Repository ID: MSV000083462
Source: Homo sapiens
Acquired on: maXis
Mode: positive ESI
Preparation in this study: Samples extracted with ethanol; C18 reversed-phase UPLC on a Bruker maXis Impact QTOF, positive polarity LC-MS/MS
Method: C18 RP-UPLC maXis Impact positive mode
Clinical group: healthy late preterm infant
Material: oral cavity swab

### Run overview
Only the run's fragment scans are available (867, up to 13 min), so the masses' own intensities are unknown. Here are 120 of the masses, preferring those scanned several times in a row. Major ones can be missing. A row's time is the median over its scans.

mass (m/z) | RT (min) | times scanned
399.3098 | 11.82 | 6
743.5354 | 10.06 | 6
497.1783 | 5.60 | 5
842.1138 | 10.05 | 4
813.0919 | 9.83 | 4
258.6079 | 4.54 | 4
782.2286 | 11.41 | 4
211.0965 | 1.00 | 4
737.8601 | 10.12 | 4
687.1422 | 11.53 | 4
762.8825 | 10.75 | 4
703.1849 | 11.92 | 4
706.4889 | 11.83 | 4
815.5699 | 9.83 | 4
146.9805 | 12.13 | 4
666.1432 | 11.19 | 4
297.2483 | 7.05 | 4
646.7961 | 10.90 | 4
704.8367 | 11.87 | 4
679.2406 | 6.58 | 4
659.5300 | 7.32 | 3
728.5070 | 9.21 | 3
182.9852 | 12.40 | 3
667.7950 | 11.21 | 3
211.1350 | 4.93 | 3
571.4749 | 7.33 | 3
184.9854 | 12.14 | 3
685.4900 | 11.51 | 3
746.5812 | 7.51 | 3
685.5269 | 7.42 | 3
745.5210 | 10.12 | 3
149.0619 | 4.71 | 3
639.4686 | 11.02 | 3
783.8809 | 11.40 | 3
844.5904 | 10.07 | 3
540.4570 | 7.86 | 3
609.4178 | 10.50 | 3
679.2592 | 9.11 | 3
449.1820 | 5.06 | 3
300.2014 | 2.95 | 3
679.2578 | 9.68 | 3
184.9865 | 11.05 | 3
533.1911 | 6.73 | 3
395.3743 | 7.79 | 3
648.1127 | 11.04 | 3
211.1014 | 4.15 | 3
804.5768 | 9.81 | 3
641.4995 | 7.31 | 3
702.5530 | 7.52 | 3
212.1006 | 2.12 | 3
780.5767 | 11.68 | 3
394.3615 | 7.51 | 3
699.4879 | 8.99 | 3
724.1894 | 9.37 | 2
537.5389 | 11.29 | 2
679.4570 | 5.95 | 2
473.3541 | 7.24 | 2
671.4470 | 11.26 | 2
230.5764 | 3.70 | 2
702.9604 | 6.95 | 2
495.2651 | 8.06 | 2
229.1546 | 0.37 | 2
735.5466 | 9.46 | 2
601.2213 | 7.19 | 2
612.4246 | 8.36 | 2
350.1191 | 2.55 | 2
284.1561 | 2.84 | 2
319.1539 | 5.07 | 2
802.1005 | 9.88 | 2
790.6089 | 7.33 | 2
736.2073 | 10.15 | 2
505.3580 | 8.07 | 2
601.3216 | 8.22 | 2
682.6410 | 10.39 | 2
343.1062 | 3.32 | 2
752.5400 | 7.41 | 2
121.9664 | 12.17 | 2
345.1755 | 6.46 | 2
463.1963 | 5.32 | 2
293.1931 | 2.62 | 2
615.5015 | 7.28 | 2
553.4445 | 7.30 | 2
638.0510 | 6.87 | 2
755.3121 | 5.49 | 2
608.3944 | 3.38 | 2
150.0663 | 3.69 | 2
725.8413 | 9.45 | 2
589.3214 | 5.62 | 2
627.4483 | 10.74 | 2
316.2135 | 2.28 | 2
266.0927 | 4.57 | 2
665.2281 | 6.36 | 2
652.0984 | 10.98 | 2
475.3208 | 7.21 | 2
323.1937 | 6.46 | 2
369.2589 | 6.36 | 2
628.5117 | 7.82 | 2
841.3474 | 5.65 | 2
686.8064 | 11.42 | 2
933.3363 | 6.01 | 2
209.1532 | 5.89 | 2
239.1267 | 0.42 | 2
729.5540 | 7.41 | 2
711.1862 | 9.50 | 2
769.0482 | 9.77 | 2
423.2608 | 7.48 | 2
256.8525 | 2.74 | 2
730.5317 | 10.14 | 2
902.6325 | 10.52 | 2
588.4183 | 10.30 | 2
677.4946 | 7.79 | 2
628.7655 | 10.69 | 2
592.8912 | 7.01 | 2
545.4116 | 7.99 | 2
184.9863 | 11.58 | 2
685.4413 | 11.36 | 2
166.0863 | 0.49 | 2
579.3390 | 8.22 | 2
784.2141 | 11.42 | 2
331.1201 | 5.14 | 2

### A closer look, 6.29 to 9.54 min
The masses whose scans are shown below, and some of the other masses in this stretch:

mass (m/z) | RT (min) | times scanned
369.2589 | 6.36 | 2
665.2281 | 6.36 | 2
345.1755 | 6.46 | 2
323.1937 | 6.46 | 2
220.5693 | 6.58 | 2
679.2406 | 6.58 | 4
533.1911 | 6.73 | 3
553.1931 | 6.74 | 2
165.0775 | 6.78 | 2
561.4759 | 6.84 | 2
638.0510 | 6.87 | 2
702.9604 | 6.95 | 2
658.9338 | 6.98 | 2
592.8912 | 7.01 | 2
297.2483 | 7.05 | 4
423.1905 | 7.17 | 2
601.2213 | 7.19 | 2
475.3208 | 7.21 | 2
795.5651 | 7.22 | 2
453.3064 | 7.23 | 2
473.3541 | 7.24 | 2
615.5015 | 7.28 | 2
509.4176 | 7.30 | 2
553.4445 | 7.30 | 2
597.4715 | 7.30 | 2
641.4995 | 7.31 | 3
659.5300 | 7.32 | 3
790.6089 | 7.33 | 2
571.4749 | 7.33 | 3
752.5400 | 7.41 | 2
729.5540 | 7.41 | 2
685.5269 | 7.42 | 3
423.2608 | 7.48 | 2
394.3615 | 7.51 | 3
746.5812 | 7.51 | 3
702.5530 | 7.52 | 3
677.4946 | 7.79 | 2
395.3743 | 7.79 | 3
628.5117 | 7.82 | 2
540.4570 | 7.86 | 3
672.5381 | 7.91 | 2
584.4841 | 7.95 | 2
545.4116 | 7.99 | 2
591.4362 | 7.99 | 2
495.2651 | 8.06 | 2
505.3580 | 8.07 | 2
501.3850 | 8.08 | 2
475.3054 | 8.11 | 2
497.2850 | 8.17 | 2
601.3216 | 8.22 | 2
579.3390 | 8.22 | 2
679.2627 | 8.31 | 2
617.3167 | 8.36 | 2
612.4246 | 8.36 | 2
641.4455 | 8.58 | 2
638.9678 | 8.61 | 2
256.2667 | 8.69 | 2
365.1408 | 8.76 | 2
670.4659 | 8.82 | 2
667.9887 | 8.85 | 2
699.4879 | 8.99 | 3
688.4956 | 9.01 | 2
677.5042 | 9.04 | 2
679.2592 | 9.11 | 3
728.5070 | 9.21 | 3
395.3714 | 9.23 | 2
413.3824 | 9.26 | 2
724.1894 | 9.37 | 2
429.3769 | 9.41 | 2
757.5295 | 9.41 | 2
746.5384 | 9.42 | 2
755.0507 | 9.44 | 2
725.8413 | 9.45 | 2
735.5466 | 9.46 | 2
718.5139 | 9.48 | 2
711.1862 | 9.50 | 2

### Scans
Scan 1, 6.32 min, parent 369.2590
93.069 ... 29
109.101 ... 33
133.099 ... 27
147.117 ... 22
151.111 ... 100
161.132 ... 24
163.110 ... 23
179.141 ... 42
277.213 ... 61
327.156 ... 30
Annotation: Tentatively the lipid MG 18:3;O (C21H36O5, [M+H]+). (p = 0.69).
Assigned peaks:
m/z 161.132 C12H17+
m/z 151.111 C10H15O+
m/z 147.117 C11H15+
m/z 109.101 C8H13+
m/z 93.069 C7H9+

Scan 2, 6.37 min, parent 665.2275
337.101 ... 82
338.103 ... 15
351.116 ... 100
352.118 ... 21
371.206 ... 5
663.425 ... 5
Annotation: Ranked ion formulas (unconfirmed): C35H37O13+ 0.10.

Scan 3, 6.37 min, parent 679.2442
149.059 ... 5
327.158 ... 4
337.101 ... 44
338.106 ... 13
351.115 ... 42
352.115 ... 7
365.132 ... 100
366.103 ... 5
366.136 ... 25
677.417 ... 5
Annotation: Best ion formula, uncertain: C38H40NaO10+. This ion alone may not settle the call. (p = 0.73)

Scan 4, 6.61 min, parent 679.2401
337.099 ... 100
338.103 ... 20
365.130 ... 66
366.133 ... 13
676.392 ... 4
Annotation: Ranked ion formulas (unconfirmed): C36H39O13+ 0.22.

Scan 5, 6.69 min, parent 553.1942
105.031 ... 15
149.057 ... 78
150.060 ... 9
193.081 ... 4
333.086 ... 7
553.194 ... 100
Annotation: Best ion formula, uncertain: C30H31O10+. The selected precursor is its M+2 isotope peak.

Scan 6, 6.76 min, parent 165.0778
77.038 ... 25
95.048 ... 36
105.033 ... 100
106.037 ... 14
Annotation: Ranked ion formulas (unconfirmed): C7H9N4O+ 0.78. The first would be C7H8N4O as [M+H]+.

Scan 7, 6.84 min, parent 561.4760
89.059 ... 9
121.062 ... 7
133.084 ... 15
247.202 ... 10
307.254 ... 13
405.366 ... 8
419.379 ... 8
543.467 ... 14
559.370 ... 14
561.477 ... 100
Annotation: Neutral losses: H2O to 543.467. By mass alone: 89.059 C4H9O2+. Commonly read as 89.059 (polyethylene glycol unit), though other structures fit.

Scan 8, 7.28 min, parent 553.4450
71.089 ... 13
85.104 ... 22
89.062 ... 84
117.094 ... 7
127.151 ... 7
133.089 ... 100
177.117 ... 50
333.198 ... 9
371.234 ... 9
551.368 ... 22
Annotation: Best ion formula, uncertain: C28H61N2O8+. This ion alone may not settle the call. (p = 0.90)

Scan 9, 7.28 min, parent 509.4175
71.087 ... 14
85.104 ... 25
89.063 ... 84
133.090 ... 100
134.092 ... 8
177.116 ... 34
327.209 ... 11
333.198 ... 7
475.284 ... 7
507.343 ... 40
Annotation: By mass alone: 71.087 C5H11+.

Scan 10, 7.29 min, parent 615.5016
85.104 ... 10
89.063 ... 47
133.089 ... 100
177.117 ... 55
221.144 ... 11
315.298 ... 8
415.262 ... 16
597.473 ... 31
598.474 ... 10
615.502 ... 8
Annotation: Best ion formula, uncertain: C37H68NaO5+. This spectrum alone may not be enough to confirm it. Much of the strong signal is not assigned to this ion.

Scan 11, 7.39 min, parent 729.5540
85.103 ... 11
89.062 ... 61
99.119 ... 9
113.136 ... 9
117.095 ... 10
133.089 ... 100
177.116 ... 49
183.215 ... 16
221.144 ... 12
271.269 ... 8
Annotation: By mass alone: 99.119 C7H15+.

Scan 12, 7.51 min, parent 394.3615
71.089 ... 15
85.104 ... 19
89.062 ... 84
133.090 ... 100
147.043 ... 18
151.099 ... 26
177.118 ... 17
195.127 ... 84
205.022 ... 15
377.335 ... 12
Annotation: Neutral losses: NH3 to 377.335.

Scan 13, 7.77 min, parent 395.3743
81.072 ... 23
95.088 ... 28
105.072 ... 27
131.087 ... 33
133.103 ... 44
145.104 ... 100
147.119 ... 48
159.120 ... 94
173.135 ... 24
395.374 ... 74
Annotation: Unknown.

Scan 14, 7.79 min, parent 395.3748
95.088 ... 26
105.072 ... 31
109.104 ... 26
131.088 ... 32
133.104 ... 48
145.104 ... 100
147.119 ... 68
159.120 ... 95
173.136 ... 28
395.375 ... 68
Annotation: By mass alone: 95.088 C7H11+.

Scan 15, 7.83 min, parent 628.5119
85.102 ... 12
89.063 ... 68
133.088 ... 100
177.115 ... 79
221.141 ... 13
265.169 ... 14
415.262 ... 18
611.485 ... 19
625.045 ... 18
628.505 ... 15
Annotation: Neutral losses: NH3 to 611.485. By mass alone: 85.102 C6H13+.

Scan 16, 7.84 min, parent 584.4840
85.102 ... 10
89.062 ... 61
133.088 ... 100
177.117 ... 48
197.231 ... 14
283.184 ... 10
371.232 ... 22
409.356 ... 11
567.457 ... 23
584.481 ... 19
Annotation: Neutral losses: NH3 to 567.457. By mass alone: 89.062 C4H9O2+, 85.102 C6H13+. Commonly read as 89.062 (polyethylene glycol unit), though other structures fit.

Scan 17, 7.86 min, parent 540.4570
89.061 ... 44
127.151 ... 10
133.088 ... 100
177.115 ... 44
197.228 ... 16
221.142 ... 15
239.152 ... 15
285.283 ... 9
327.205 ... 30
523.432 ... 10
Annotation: Best ion formula, uncertain: C32H62NO5+. This scan alone may not settle the call. (p = 0.64).
Assigned peaks:
m/z 523.432 C32H59O5+ (loss of NH3)
m/z 285.283 C18H37O2+
m/z 197.228 C14H29+

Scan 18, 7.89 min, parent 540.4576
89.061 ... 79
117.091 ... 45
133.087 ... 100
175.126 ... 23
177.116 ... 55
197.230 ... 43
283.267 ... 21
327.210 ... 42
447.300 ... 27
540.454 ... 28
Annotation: Best ion formula, uncertain: C32H62NO5+. This scan alone may not settle the call. (p = 0.68).
Assigned peaks:
m/z 117.091 C6H13O2+

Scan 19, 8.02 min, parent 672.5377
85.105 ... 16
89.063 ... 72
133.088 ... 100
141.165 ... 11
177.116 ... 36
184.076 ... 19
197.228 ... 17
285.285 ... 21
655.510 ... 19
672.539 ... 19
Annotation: Best ion formula, uncertain: C38H74NO8+. This scan alone may not settle the call. (p = 0.73).
Assigned peaks:
m/z 672.539 precursor
m/z 655.510 C38H71O8+ (loss of NH3)
m/z 197.228 C14H29+
m/z 184.076 C12H10NO+
m/z 141.165 C10H21+

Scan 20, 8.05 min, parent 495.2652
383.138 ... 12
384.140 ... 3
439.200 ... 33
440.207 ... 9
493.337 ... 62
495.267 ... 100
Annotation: Ion formula C30H40O4P+; adduct and structure open. This scan alone may not settle the call.

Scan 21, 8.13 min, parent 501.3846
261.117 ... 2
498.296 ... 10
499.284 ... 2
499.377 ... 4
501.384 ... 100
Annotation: Best ion formula, uncertain: C32H51O4+. The selected precursor is its M+2 isotope peak.

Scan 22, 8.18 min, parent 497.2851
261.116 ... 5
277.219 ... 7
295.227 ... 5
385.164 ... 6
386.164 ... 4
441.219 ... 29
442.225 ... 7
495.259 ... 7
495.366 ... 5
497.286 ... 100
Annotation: Ion formula C28H43NaO4P+; adduct and structure open. This ion alone may not settle the call.

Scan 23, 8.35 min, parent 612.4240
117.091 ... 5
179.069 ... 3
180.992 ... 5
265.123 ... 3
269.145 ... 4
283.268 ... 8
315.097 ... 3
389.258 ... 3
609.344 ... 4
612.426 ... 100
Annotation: No confident match or formula.

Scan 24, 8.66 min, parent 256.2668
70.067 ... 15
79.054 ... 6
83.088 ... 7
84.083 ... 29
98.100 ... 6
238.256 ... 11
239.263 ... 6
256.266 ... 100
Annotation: Ion C16H34NO+, likely [M+H]+ of C16H33NO; structure open.

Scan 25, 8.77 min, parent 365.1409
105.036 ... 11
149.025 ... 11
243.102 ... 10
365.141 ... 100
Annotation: Best ion formula, uncertain: C20H22NaO5+. This scan alone may not settle the call. (p = 0.87).
Assigned peaks:
m/z 365.141 precursor
m/z 149.025 C8H5O3+
m/z 105.036 C7H5O+

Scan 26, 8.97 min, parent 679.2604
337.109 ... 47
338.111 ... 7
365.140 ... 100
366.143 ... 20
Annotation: Ranked ion formulas (unconfirmed): C33H43O15+ 0.48.

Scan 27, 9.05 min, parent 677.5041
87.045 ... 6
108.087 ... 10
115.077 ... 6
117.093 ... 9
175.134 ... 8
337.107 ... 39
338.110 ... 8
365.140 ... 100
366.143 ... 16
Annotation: Best ion formula, uncertain: C37H70N2NaO7+. This scan alone may not settle the call.

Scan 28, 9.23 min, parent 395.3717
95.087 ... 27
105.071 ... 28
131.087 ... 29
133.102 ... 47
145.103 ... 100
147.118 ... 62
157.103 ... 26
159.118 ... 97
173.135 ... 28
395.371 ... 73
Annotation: Best ion formula, uncertain: C29H47+. (p = 0.86). Class: Steroids and steroid derivatives. This scan alone may not settle the call.
Possible structures (probability):
Ikshusterol, CCC(CCC(C)C1CCC2C3C(O)C=C4CC(O)CCC4(C)C3CCC12C)C(C)C as [M+H-2H2O]+ (15%)
Stigmast-4-ene-3,6-diol, CCC(CCC(C)C1CCC2C3CC(O)C4=CC(O)CCC4(C)C3CCC12C)C(C)C as [M+H-2H2O]+ (4%)
CCC(CCC(C)C1CCC2C3C=CC4=CC=CCC4(C)C3CCC12C)C(C)C as [M+H]+ (3%)
not listed (78%)
Assigned peaks:
m/z 395.371 precursor
m/z 173.135 C13H17+
m/z 159.118 C12H15+
m/z 157.103 C12H13+
m/z 147.118 C11H15+
m/z 145.103 C11H13+
m/z 133.102 C10H13+
m/z 131.087 C10H11+
m/z 105.071 C8H9+
m/z 95.087 C7H11+

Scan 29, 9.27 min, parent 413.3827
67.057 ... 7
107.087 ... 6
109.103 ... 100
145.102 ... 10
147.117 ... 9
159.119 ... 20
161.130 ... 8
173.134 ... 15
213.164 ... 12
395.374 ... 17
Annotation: Ion formula C29H49O+; adduct and structure open. This scan alone may not settle the call. (p = 0.94).
Assigned peaks:
m/z 213.164 C16H21+
m/z 173.134 C13H17+
m/z 147.117 C11H15+
m/z 145.102 C11H13+
m/z 109.103 C8H13+
m/z 107.087 C8H11+

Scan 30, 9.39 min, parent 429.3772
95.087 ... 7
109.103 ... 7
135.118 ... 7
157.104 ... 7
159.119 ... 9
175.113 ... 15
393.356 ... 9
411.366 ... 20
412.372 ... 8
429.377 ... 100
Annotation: Tentatively CCC(CCC(C)C1CCC2C3C(=O)C=C4CC(O)CCC4(C)C3CCC12C)C(C)C or a related isomer (C29H48O2, [M+H]+). (p = 0.51).
Possible structures for C29H48O2 [M+H]+ (probability):
CCC(CCC(C)C1CCC2C3C(=O)C=C4CC(O)CCC4(C)C3CCC12C)C(C)C (24%)
6alpha-hydroxystigmast-4-en-3-one, CCC(CCC(C)C1CCC2C3CC(O)C4=CC(=O)CCC4(C)C3CCC12C)C(C)C (10%)
CCC(CCC(C)C1CCC2C3C(C=O)=C4CC(O)CCC4(C)C3CCC12C)C(C)C (5%)
not listed (61%)
Assigned peaks:
m/z 429.377 precursor
m/z 411.366 C29H47O+ (loss of H2O)
m/z 393.356 C29H45+ (loss of 2 H2O)
m/z 175.113 C12H15O+
m/z 159.119 C12H15+
m/z 135.118 C10H15+
m/z 109.103 C8H13+
m/z 95.087 C7H11+

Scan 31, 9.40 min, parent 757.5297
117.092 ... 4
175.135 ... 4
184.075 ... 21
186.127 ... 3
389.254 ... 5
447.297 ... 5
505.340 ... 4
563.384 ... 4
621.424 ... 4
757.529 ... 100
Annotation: Best ion formula, uncertain: C42H75N2NaO6P+. This ion alone may not settle the call. (p = 0.86).
Assigned peaks:
m/z 757.529 precursor
m/z 117.092 C6H13O2+

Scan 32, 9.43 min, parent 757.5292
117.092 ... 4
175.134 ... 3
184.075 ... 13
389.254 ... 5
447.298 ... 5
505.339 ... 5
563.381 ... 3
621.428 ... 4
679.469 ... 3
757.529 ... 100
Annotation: Best ion formula, uncertain: C42H75N2NaO6P+. This ion alone may not settle the call. (p = 0.88).
Assigned peaks:
m/z 757.529 precursor
m/z 175.134 C9H19O3+
m/z 117.092 C6H13O2+

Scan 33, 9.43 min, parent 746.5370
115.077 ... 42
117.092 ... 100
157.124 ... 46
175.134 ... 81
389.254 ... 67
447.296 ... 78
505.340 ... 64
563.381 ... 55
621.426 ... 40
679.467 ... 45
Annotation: Unknown.

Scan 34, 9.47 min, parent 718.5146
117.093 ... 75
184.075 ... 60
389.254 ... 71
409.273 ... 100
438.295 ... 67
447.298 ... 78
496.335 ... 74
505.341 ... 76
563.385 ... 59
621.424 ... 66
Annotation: Best ion formula, uncertain: C42H73NO6P+. This ion alone may not settle the call. (p = 0.87).
Assigned peaks:
m/z 621.424 C36H62O6P+ (loss of C6H11N)
m/z 563.385 C33H56O5P+
m/z 438.295 C21H45NO6P+
m/z 117.093 C6H13O2+

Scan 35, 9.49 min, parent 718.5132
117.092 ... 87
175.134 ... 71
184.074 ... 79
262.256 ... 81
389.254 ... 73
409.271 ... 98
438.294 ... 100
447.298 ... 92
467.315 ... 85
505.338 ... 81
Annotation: Best ion formula, uncertain: C42H73NO6P+. This ion alone may not settle the call. (p = 0.52).
Assigned peaks:
m/z 438.294 C21H45NO6P+
m/z 262.256 C18H32N+
m/z 175.134 C9H19O3+
m/z 117.092 C6H13O2+

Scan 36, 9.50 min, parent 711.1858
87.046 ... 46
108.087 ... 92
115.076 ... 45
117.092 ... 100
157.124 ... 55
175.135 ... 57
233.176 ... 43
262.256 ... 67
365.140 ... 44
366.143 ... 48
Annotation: By mass alone: 157.124 C9H17O2+, 87.046 C4H7O2+.

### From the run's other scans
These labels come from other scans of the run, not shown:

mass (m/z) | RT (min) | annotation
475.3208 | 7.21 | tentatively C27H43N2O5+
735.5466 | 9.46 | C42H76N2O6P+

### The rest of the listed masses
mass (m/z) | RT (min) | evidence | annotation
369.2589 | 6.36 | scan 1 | tentatively MG 18:3;O, C21H36O5 [M+H]+
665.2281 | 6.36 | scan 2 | unassigned
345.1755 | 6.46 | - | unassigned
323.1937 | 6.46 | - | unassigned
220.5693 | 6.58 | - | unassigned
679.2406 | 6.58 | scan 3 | tentatively C38H40NaO10+
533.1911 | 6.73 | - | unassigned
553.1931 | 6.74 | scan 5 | perhaps an isotope peak of C30H31O10+
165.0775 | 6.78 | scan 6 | unassigned
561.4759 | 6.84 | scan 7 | unassigned
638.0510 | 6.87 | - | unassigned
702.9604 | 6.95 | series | probably a PEG-type polymer or detergent, one of a series with steps of C2H4O
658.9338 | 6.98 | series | probably a PEG-type polymer or detergent, one of a series with steps of C2H4O
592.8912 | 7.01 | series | probably a PEG-type polymer or detergent, one of a series with steps of C2H4O
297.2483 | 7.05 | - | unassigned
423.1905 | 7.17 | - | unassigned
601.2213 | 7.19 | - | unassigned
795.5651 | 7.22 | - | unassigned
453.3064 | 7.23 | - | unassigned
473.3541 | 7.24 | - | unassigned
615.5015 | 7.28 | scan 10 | tentatively C37H68NaO5+ (the spectrum may be mixed)
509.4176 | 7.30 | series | probably a PEG-type polymer or detergent, one of a series with steps of C2H4O
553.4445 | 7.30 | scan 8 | tentatively C28H61N2O8+
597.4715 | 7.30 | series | probably a PEG-type polymer or detergent, one of a series with steps of C2H4O
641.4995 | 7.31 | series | probably a PEG-type polymer or detergent, one of a series with steps of C2H4O
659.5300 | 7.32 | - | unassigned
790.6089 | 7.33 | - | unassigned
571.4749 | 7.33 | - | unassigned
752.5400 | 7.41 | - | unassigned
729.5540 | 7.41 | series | probably a PEG-type polymer or detergent, one of a series with steps of C2H4O
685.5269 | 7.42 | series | probably a PEG-type polymer or detergent, one of a series with steps of C2H4O
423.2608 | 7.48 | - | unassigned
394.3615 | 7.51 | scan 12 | unassigned
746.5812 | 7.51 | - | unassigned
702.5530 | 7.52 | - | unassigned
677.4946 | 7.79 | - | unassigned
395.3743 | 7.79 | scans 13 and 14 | unassigned
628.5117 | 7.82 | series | probably a PEG-type polymer or detergent, one of a series with steps of C2H4O
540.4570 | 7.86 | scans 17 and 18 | tentatively C32H62NO5+, in a PEG-type series, so probably a contaminant
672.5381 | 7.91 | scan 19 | tentatively C38H74NO8+, in a PEG-type series, so probably a contaminant
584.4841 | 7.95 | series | probably a PEG-type polymer or detergent, one of a series with steps of C2H4O
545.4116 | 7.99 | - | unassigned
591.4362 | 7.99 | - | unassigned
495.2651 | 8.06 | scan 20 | probably C30H40O4P+
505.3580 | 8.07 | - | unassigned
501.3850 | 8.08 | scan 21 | perhaps an isotope peak of C32H51O4+
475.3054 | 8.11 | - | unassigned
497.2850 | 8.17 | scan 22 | probably C28H43NaO4P+
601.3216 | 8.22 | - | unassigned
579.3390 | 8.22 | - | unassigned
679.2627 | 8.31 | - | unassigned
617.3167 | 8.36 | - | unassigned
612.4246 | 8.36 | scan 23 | unassigned
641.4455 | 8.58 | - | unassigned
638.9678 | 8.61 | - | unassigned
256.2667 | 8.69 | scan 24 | probably C16H33NO [M+H]+
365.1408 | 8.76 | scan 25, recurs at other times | tentatively C20H22NaO5+ (perhaps background, or a peak's tail)
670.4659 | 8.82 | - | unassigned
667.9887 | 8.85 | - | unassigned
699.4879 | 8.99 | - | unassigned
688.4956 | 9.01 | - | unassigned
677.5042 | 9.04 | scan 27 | tentatively C37H70N2NaO7+
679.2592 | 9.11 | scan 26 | unassigned
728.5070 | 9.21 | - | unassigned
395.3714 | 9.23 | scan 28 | tentatively C29H47+
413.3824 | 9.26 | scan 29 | probably C29H49O+
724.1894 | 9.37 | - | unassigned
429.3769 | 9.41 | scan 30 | tentatively CCC(CCC(C)C1CCC2C3C(=O)C=C4CC(O)CCC4(C)C3CCC12C)C(C)C or an isomer, C29H48O2 [M+H]+
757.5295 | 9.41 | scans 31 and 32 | tentatively C42H75N2NaO6P+
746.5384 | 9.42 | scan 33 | unassigned
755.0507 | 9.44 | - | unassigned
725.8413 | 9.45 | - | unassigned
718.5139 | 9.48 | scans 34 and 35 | tentatively C42H73NO6P+
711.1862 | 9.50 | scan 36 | unassigned